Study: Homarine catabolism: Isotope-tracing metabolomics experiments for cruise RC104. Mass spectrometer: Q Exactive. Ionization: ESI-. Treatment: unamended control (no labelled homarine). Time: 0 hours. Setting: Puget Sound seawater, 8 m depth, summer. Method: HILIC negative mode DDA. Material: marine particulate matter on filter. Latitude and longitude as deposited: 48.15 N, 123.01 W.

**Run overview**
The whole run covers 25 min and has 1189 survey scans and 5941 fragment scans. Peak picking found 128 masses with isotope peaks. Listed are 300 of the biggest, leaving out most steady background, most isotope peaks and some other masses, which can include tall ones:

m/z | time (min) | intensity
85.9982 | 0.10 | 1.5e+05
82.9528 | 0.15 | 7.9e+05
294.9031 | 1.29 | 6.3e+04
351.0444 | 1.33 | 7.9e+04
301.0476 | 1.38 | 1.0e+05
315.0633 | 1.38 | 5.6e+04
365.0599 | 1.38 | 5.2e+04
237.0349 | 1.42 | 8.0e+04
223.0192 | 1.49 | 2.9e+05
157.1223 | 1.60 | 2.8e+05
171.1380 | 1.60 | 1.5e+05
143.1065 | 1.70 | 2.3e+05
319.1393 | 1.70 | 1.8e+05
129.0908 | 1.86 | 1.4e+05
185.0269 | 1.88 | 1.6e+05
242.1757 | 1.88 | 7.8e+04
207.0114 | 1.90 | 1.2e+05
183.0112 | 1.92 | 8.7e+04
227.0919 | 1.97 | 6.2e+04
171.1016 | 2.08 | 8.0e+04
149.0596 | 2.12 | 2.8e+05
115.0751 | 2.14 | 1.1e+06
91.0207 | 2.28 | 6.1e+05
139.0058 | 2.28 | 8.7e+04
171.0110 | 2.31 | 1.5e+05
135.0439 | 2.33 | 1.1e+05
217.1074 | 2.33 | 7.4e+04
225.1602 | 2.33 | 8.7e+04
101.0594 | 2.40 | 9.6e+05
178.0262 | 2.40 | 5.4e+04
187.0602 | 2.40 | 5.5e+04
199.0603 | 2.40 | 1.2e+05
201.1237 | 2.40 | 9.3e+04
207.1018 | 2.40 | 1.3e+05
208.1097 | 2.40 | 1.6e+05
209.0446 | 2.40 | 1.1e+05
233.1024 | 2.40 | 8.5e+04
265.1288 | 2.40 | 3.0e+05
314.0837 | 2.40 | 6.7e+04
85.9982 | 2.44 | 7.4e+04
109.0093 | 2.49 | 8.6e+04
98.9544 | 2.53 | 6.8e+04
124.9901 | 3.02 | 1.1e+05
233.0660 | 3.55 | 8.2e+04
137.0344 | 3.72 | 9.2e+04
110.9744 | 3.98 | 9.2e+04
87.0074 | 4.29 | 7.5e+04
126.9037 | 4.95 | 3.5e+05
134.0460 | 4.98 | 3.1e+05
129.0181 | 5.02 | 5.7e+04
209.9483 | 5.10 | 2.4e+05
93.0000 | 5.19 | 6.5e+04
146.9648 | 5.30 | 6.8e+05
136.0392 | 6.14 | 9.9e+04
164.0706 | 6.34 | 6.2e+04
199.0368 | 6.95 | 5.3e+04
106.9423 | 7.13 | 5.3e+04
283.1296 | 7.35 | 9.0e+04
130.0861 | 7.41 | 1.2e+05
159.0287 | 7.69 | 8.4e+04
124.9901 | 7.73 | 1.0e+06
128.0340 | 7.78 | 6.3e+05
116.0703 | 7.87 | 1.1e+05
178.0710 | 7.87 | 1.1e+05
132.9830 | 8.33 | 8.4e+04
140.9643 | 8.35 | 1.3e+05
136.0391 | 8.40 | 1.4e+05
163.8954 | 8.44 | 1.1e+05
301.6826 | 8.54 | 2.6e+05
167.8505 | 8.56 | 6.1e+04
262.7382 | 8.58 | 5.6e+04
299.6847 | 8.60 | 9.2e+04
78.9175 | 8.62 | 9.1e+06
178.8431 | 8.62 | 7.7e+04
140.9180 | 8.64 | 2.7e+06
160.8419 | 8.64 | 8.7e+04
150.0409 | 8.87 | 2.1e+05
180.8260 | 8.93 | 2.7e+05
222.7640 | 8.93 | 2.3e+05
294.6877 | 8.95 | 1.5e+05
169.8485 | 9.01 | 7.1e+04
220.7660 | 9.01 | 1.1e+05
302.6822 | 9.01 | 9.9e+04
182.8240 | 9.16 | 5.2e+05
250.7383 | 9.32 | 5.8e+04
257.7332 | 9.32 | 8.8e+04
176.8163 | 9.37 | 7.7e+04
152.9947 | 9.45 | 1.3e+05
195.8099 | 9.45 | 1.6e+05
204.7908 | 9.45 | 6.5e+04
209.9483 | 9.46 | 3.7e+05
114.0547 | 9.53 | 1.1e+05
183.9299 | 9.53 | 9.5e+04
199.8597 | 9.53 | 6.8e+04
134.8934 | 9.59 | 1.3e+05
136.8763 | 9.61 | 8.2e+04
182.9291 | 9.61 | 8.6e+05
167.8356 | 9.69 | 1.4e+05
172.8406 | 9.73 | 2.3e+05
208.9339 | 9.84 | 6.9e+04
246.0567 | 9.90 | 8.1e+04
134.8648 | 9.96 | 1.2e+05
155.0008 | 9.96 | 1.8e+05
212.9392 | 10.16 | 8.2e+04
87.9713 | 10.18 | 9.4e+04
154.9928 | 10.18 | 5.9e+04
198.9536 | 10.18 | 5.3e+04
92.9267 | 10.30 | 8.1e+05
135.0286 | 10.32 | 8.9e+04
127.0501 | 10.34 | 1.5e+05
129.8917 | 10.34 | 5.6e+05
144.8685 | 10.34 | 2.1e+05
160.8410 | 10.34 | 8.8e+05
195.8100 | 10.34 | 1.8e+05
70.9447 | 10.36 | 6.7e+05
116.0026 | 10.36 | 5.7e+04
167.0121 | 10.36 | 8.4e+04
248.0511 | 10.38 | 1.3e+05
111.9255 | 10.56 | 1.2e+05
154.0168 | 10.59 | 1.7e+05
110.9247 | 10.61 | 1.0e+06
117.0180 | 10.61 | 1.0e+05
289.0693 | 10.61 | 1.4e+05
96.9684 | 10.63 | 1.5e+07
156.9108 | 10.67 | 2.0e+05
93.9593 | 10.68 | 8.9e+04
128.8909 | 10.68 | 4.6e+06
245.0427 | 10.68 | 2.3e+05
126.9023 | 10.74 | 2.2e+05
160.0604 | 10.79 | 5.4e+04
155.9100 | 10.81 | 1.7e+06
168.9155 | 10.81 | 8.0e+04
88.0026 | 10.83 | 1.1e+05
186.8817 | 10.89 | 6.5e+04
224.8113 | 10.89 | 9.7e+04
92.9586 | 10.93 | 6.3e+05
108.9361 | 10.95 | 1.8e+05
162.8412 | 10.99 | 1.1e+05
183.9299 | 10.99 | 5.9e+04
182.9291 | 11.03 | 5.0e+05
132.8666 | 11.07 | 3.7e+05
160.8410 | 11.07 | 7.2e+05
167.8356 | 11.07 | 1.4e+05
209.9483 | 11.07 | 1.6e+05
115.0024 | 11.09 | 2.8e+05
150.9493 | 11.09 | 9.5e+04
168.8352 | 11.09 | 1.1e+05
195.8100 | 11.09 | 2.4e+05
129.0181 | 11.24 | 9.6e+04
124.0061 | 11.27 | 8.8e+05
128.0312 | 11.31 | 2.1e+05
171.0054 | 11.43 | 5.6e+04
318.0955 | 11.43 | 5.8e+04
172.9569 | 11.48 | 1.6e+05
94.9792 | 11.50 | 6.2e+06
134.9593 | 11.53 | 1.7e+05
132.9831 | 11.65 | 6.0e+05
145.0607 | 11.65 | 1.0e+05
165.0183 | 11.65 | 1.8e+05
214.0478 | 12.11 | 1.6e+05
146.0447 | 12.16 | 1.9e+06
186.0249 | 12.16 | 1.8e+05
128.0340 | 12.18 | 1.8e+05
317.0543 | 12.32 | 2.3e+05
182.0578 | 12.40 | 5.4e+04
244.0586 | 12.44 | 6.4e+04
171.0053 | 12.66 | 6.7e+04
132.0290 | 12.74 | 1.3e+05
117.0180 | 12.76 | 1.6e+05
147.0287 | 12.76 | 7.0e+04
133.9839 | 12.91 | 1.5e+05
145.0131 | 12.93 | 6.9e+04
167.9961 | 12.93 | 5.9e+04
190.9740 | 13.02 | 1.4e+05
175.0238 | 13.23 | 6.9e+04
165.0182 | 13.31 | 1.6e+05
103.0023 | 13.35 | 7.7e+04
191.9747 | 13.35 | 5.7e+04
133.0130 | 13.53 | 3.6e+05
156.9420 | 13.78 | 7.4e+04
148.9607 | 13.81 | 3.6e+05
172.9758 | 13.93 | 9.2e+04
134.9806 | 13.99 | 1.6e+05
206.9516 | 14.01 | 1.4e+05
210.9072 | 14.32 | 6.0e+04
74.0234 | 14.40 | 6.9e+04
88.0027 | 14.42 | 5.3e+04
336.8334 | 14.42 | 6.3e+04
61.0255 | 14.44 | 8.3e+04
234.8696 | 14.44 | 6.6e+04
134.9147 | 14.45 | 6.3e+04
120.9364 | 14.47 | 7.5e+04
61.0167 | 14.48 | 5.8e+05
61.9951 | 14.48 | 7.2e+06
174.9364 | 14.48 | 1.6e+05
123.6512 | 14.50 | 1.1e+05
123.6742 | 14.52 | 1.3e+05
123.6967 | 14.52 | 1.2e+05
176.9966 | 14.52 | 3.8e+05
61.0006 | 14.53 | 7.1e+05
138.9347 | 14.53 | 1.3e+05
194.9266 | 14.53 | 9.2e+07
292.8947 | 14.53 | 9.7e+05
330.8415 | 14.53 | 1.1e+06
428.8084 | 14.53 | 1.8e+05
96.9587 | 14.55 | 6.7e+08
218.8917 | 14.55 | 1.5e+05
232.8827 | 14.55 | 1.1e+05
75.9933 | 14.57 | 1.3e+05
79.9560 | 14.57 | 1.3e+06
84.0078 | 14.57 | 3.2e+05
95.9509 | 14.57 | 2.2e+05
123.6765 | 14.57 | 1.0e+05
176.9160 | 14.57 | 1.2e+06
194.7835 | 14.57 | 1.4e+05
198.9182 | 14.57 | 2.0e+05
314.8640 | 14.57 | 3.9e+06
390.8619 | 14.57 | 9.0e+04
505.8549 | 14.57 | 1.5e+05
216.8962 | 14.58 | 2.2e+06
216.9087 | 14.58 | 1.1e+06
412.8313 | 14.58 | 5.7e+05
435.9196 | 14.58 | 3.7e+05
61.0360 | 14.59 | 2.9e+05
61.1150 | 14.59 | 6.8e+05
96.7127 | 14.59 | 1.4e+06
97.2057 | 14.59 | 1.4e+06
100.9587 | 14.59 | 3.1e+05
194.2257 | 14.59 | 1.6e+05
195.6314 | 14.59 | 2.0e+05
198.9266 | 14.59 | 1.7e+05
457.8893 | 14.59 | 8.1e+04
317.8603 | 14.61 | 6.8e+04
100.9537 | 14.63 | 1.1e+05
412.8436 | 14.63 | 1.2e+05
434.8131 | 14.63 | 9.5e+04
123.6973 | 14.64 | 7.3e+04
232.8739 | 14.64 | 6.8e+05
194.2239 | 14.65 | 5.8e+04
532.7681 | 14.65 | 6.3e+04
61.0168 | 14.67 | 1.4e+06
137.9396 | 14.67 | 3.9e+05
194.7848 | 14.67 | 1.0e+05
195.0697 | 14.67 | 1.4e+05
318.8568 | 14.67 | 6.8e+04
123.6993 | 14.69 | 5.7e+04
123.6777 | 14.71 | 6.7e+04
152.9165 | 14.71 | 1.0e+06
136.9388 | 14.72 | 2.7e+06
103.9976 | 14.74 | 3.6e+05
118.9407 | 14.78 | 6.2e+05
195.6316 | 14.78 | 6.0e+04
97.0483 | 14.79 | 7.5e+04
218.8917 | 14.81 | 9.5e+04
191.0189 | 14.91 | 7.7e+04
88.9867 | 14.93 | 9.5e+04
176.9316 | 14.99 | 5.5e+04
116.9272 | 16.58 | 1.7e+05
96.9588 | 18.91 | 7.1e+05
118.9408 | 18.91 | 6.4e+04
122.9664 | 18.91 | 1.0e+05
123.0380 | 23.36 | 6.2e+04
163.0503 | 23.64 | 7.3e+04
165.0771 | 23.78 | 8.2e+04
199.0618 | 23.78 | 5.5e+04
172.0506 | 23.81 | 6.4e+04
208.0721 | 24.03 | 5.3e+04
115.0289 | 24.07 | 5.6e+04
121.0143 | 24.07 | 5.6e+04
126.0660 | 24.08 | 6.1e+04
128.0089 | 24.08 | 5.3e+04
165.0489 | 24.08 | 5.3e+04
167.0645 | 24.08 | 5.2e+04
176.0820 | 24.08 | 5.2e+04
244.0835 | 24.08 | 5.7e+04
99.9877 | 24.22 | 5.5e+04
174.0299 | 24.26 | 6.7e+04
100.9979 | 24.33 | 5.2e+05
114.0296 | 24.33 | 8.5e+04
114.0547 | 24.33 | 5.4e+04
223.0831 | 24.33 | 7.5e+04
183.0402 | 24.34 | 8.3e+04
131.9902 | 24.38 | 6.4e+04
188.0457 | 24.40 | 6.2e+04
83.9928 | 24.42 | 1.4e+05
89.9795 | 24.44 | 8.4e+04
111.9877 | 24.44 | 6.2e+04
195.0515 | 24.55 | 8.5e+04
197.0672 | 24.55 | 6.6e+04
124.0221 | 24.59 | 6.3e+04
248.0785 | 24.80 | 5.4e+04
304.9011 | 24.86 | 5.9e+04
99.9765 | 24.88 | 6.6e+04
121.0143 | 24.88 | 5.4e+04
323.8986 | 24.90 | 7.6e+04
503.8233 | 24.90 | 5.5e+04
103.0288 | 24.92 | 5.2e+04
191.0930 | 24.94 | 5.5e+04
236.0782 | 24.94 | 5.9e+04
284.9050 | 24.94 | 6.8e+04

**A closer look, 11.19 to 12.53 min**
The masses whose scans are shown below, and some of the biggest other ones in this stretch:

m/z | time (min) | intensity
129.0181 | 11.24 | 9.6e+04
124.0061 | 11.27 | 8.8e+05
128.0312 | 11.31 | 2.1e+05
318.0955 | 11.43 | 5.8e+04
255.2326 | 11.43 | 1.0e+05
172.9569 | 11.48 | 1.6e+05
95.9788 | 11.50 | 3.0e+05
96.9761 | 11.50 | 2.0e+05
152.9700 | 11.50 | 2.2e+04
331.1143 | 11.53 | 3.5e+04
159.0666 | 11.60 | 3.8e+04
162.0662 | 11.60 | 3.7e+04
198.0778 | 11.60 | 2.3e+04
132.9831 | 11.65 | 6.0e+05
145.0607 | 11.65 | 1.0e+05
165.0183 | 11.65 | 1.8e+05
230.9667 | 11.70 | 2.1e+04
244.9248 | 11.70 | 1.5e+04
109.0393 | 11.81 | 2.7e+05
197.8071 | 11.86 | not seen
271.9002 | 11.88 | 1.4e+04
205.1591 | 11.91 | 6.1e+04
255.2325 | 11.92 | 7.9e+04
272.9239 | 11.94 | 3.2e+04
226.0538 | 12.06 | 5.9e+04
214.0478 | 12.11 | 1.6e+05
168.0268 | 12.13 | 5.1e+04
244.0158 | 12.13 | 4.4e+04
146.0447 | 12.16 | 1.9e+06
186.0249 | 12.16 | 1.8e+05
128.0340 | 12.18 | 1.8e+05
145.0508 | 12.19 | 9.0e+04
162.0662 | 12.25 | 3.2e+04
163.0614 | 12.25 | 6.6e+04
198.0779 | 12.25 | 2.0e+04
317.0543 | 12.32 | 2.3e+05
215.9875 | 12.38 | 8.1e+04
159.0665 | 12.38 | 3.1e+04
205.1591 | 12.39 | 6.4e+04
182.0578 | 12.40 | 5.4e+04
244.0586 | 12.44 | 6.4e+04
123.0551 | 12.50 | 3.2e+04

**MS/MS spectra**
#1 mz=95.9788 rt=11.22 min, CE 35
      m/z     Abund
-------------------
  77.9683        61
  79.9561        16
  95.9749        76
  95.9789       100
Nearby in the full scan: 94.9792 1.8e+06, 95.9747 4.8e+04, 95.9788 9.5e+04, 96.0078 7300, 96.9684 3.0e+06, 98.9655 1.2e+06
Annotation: Likely inorganic or metal-containing ion.

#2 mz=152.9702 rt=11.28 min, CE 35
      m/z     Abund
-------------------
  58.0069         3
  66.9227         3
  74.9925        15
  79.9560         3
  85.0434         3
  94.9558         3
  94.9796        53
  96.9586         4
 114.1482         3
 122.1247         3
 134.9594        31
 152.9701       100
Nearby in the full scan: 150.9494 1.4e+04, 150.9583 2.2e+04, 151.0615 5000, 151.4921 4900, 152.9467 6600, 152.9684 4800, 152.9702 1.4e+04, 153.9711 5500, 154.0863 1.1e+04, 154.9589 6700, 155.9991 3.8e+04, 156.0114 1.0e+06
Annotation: Likely inorganic or metal-containing ion.

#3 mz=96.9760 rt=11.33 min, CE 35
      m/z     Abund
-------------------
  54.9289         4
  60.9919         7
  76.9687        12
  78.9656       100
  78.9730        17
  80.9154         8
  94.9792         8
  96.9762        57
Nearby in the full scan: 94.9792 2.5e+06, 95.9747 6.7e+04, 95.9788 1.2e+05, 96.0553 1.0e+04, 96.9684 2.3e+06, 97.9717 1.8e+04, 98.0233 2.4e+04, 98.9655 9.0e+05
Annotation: Likely inorganic or metal-containing ion. The spectrum may be mixed.

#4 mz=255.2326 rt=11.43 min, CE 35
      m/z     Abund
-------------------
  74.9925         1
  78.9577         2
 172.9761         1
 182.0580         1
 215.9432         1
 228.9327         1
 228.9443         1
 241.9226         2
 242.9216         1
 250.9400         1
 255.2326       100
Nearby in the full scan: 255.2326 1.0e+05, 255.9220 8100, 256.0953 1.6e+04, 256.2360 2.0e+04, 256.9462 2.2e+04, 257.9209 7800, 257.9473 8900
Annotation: C16H31O2-; most likely C16H32O2 as [M-H]-. No structure assigned.

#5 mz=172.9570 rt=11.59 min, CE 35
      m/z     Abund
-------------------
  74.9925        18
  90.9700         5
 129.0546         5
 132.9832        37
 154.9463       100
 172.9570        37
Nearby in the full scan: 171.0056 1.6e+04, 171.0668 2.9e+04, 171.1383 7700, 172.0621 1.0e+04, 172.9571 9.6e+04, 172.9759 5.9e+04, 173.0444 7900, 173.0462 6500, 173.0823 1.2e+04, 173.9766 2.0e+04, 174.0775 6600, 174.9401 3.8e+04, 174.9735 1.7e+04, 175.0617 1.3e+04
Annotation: Likely inorganic or metal-containing ion. A better scan would help confirm this.

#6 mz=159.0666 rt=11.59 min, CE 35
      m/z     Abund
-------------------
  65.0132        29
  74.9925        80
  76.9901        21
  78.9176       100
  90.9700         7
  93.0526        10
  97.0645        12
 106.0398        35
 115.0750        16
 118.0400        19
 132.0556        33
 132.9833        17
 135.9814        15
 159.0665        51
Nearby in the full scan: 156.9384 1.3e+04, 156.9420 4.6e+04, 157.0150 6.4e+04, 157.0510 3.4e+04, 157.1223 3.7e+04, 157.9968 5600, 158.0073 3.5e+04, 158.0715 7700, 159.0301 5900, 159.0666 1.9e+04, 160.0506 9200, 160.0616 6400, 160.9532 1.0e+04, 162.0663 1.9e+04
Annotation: Tentative composition C7H11O4-. A better scan would help confirm this. Much of the strong signal is not assigned to this ion.

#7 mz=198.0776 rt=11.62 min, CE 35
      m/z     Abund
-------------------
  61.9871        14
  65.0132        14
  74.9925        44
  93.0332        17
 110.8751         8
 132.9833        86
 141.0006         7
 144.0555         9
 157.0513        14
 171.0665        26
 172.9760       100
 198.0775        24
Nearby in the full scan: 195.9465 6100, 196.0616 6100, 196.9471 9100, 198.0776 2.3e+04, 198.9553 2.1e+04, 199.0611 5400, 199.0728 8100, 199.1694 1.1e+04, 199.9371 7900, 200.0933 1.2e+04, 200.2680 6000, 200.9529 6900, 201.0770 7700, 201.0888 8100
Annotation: Losses from the precursor: HCN to 171.0665. By mass alone: 171.0665 C8H11O4-, 157.0513 C7H9O4-.

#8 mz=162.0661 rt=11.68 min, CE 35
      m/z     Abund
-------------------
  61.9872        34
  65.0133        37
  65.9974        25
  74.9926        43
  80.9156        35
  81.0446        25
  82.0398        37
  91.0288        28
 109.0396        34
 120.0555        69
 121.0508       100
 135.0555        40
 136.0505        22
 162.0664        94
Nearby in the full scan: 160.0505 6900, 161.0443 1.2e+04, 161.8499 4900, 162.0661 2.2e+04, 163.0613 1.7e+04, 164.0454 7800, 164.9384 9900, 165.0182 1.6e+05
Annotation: Losses from the precursor: HCN to 135.0555, C2H2O to 120.0555. By mass alone: 121.0508 C4H9O4-.

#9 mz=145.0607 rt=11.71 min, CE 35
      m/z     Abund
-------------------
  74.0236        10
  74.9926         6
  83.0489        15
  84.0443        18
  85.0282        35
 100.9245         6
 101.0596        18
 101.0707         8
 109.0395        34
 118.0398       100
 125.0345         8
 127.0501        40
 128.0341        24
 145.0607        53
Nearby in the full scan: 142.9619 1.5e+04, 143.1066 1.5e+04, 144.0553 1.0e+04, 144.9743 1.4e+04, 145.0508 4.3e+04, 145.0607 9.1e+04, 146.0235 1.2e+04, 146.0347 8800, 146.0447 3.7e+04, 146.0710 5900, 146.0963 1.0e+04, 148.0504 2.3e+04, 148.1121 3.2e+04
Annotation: Losses from the precursor: NH3 to 128.0341, H2O to 127.0501, 2 H2O to 109.0395.

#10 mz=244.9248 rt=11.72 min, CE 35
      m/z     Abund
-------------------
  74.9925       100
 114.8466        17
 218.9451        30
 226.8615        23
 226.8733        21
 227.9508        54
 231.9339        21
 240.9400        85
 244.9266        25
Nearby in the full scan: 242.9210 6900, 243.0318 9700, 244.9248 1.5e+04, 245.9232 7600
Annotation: Likely inorganic or metal-containing ion.

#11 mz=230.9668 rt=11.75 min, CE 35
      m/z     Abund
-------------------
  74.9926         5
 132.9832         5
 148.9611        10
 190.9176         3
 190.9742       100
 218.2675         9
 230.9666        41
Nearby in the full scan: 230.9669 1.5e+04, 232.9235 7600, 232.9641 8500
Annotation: Likely inorganic or metal-containing ion.

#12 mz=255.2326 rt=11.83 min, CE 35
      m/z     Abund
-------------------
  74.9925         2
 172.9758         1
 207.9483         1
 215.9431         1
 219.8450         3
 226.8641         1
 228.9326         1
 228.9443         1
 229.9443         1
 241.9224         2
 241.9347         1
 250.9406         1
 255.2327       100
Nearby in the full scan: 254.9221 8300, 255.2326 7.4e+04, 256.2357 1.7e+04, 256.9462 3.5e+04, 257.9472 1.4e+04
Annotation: Tentative composition C16H31O2-.

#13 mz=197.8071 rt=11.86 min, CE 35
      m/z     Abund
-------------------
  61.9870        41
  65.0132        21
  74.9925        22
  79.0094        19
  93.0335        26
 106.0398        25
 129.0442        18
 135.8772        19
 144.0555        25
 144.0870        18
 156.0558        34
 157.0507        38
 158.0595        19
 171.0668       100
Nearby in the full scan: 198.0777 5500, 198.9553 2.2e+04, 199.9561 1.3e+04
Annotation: Likely inorganic or metal-containing ion. A better scan would help confirm this.

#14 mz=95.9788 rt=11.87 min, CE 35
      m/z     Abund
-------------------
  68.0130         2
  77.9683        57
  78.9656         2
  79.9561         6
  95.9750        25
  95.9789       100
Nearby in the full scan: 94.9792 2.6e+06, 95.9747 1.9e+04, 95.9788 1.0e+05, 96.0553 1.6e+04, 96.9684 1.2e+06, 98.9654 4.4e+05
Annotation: Likely inorganic or metal-containing ion.

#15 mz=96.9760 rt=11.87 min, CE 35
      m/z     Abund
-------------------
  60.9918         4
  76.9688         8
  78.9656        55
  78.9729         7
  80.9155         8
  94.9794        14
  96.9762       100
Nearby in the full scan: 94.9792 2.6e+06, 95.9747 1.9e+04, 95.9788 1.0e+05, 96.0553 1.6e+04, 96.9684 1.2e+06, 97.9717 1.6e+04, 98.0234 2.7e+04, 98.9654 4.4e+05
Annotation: Likely inorganic or metal-containing ion. The spectrum may be mixed.

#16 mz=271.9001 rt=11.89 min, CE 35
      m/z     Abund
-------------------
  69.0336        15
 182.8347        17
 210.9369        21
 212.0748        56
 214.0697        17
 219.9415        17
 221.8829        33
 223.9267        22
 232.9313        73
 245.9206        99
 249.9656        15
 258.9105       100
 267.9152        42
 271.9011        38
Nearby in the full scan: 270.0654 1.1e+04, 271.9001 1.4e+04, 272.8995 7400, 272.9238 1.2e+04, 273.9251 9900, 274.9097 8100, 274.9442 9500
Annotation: Likely inorganic or metal-containing ion.

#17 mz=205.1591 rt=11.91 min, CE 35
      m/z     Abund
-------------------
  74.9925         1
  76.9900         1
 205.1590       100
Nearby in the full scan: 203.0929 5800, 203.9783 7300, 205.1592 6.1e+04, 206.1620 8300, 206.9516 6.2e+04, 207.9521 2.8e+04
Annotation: Tentative composition C14H21O-. A better scan would help confirm this.

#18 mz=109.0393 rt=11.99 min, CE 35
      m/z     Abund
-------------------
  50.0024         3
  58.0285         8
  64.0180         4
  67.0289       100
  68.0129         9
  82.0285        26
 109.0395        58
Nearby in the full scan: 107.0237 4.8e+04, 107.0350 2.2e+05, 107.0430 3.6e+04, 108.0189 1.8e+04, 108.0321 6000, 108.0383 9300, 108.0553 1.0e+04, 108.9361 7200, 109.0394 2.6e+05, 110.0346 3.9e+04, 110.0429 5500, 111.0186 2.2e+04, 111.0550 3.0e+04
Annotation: Losses from the precursor: HCN to 82.0285, C2H2O to 67.0289.

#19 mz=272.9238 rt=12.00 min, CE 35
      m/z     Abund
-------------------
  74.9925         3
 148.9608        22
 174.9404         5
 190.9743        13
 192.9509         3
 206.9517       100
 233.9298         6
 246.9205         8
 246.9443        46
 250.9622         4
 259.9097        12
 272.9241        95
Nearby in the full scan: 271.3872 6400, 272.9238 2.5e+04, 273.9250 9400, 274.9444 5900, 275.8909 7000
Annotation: Likely inorganic or metal-containing ion.

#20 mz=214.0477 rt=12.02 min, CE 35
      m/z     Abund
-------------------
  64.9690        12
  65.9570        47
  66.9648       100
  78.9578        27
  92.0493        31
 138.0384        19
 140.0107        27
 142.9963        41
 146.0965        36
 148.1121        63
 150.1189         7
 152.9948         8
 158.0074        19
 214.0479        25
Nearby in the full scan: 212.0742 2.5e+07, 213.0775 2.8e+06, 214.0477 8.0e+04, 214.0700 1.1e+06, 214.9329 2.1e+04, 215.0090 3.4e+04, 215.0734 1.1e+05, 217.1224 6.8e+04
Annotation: Tentative composition C5H13NO6P-. The spectrum may be mixed.

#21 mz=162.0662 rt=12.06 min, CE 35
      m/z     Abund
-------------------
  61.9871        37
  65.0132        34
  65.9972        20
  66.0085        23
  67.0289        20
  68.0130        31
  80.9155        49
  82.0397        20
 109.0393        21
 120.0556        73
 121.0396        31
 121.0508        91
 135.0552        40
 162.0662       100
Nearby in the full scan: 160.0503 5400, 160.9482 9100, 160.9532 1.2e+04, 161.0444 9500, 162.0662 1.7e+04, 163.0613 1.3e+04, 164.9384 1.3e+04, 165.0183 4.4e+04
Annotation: Losses from the precursor: HCN to 135.0552, C2H2O to 120.0556. By mass alone: 121.0508 C4H9O4-.

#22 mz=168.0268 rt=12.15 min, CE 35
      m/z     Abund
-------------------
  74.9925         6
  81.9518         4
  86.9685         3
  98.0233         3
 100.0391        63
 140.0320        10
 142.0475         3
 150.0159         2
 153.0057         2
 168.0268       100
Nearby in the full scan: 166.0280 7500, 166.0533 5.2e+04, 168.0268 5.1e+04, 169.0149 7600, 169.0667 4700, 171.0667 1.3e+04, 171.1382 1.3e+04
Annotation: Reads as salt cluster ion (C5H7NO4Na-).

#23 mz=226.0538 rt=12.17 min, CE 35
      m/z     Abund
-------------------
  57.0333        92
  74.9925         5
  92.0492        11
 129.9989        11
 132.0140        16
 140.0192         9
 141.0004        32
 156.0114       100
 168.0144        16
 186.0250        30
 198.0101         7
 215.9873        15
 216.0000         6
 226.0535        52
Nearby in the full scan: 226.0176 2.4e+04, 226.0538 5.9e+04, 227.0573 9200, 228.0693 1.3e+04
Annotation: The ion is C10H12NO3S-. A better scan would help confirm this.

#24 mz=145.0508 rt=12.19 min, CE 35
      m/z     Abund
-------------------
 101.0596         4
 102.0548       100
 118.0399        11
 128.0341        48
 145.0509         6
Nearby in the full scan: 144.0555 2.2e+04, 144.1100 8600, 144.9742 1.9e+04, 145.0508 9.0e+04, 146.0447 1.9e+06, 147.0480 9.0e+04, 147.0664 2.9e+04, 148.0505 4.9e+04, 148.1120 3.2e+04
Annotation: Tentative composition C6H9O4-. A better scan would help confirm this. Much of the strong signal is not assigned to this ion.

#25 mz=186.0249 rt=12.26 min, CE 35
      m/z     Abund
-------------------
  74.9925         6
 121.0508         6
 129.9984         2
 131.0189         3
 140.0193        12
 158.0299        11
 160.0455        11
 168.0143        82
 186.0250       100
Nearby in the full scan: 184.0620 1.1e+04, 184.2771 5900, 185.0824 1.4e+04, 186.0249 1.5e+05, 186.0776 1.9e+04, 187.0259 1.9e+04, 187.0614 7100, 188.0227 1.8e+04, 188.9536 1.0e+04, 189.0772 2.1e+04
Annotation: Losses from the precursor: H2O to 168.0143, CO to 158.0299, CH2O2 to 140.0193.

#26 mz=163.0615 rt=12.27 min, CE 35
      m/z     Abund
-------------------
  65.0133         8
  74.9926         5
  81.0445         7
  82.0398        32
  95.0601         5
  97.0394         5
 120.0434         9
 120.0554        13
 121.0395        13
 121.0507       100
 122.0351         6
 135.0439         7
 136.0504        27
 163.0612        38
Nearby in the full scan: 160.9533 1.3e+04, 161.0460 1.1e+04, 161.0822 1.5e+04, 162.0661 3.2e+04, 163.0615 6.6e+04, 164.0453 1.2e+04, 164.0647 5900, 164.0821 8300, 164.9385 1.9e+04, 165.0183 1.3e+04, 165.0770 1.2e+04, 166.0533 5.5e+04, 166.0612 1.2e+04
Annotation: Losses from the precursor: HCN to 136.0504, C2H2O to 121.0507, HNCO to 120.0554. By mass alone: 121.0507 C4H9O4-.

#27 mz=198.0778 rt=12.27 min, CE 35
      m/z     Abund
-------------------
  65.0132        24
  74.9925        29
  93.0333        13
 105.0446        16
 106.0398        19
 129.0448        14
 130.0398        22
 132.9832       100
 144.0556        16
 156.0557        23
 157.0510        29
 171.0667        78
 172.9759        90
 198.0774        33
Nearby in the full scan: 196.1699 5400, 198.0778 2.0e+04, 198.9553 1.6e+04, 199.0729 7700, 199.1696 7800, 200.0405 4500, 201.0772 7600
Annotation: Losses from the precursor: HCN to 171.0667. By mass alone: 171.0667 C8H11O4-, 157.0510 C7H9O4-.

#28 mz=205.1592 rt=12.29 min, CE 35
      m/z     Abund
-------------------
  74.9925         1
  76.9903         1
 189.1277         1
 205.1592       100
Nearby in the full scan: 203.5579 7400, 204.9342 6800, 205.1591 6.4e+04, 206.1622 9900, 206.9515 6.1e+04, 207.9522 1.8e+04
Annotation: Tentative composition C14H21O-.

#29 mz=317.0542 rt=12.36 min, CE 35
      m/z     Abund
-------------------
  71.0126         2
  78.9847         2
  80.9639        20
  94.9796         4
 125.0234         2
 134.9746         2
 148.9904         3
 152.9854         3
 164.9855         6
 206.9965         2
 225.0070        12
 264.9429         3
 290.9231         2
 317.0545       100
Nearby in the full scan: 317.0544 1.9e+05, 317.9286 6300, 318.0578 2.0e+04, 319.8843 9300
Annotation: The ion is C9H17O10S-. A better scan would help confirm this.

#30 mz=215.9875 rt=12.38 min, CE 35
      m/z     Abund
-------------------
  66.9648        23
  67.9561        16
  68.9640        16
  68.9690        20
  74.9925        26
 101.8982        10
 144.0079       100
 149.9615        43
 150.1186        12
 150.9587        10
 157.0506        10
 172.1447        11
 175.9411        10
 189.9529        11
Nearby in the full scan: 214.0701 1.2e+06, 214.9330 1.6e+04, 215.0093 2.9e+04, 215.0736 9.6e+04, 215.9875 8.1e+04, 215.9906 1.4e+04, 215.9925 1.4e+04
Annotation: Likely inorganic or metal-containing ion.

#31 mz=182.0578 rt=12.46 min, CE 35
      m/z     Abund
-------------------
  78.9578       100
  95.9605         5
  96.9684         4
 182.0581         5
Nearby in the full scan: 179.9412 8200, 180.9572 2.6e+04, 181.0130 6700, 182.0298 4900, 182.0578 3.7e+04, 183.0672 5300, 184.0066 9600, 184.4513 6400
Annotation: Likely inorganic or metal-containing ion.

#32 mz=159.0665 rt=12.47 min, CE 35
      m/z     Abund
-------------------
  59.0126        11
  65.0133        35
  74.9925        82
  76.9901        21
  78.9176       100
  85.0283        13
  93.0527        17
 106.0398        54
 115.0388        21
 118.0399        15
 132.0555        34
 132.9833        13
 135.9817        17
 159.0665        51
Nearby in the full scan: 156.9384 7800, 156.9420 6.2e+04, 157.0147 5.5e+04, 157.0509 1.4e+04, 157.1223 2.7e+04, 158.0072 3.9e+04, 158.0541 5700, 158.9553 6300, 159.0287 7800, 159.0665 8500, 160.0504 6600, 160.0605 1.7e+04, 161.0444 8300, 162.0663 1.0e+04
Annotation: Tentative composition C7H11O4-. A better scan would help confirm this. Much of the strong signal is not assigned to this ion. The spectrum may be mixed.

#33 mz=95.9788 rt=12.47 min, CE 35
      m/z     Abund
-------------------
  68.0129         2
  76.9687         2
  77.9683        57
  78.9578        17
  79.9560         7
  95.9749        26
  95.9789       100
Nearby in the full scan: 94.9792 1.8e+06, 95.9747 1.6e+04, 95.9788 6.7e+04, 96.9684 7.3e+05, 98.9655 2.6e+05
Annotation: Likely inorganic or metal-containing ion.

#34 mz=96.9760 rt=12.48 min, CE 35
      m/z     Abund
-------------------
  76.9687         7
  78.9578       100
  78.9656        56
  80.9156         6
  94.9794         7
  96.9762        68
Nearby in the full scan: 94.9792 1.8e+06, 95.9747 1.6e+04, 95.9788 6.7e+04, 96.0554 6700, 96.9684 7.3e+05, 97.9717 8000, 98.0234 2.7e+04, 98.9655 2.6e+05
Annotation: Likely inorganic or metal-containing ion. The spectrum may be mixed.

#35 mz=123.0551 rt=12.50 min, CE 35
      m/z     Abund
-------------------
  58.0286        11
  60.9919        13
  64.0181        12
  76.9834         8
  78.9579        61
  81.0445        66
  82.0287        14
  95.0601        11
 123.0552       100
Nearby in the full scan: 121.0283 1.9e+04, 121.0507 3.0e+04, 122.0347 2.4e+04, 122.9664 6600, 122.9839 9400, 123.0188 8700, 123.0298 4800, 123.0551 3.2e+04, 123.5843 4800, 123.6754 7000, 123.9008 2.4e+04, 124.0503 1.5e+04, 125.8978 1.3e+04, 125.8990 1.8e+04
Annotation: Losses from the precursor: CO to 95.0601, C2H2O to 81.0445.

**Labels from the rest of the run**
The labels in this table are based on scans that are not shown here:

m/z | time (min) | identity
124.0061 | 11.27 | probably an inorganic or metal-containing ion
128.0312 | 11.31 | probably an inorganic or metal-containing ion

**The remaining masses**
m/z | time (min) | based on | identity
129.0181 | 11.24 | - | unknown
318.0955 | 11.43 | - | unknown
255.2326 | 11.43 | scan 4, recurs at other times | probably C16H32O2 [M-H]- (perhaps background, or a peak's tail)
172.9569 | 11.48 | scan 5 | probably an inorganic or metal-containing ion
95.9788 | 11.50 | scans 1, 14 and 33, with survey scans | probably an isotope peak of 94.9792
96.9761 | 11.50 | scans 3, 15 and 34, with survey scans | probably an isotope peak of 94.9792
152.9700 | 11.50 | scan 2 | probably an inorganic or metal-containing ion
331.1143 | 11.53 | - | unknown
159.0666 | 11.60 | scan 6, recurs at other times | tentatively C7H11O4- (the spectrum may be mixed) (perhaps background, or a peak's tail)
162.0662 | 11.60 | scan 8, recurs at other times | unknown (perhaps background, or a peak's tail)
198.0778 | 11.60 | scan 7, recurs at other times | unknown (perhaps background, or a peak's tail)
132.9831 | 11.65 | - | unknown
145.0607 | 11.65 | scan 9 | unknown
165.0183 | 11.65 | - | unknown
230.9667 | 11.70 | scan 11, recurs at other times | probably an inorganic or metal-containing ion (perhaps background, or a peak's tail)
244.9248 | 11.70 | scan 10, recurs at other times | probably an inorganic or metal-containing ion (perhaps background, or a peak's tail)
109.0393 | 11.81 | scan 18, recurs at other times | unknown (perhaps background, or a peak's tail)
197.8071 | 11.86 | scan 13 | probably an inorganic or metal-containing ion (not in the survey scan, so doubtful)
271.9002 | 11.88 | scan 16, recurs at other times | probably an inorganic or metal-containing ion (perhaps background, or a peak's tail)
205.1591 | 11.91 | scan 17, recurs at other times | tentatively C14H21O- (perhaps background, or a peak's tail)
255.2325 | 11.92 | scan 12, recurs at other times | tentatively C16H31O2- (perhaps background, or a peak's tail)
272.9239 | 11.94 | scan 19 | probably an inorganic or metal-containing ion
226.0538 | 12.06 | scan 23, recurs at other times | probably C10H12NO3S- (perhaps background, or a peak's tail)
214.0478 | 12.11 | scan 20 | tentatively C5H13NO6P- (the spectrum may be mixed)
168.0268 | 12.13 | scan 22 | probably a salt cluster ion
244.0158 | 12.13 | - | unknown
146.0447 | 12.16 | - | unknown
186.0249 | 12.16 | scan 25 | unknown
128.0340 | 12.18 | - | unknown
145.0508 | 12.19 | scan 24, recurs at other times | tentatively C6H9O4- (the spectrum may be mixed) (perhaps background, or a peak's tail)
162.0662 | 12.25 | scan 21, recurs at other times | unknown (perhaps background, or a peak's tail)
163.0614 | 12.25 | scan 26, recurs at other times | unknown (perhaps background, or a peak's tail)
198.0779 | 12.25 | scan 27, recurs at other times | unknown (perhaps background, or a peak's tail)
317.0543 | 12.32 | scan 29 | probably C9H17O10S-
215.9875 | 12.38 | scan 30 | probably an inorganic or metal-containing ion
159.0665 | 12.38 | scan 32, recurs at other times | tentatively C7H11O4- (the spectrum may be mixed) (perhaps background, or a peak's tail)
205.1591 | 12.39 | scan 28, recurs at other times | tentatively C14H21O- (perhaps background, or a peak's tail)
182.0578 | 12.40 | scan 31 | probably an inorganic or metal-containing ion
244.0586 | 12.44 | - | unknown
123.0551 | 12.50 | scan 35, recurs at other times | unknown (perhaps background, or a peak's tail)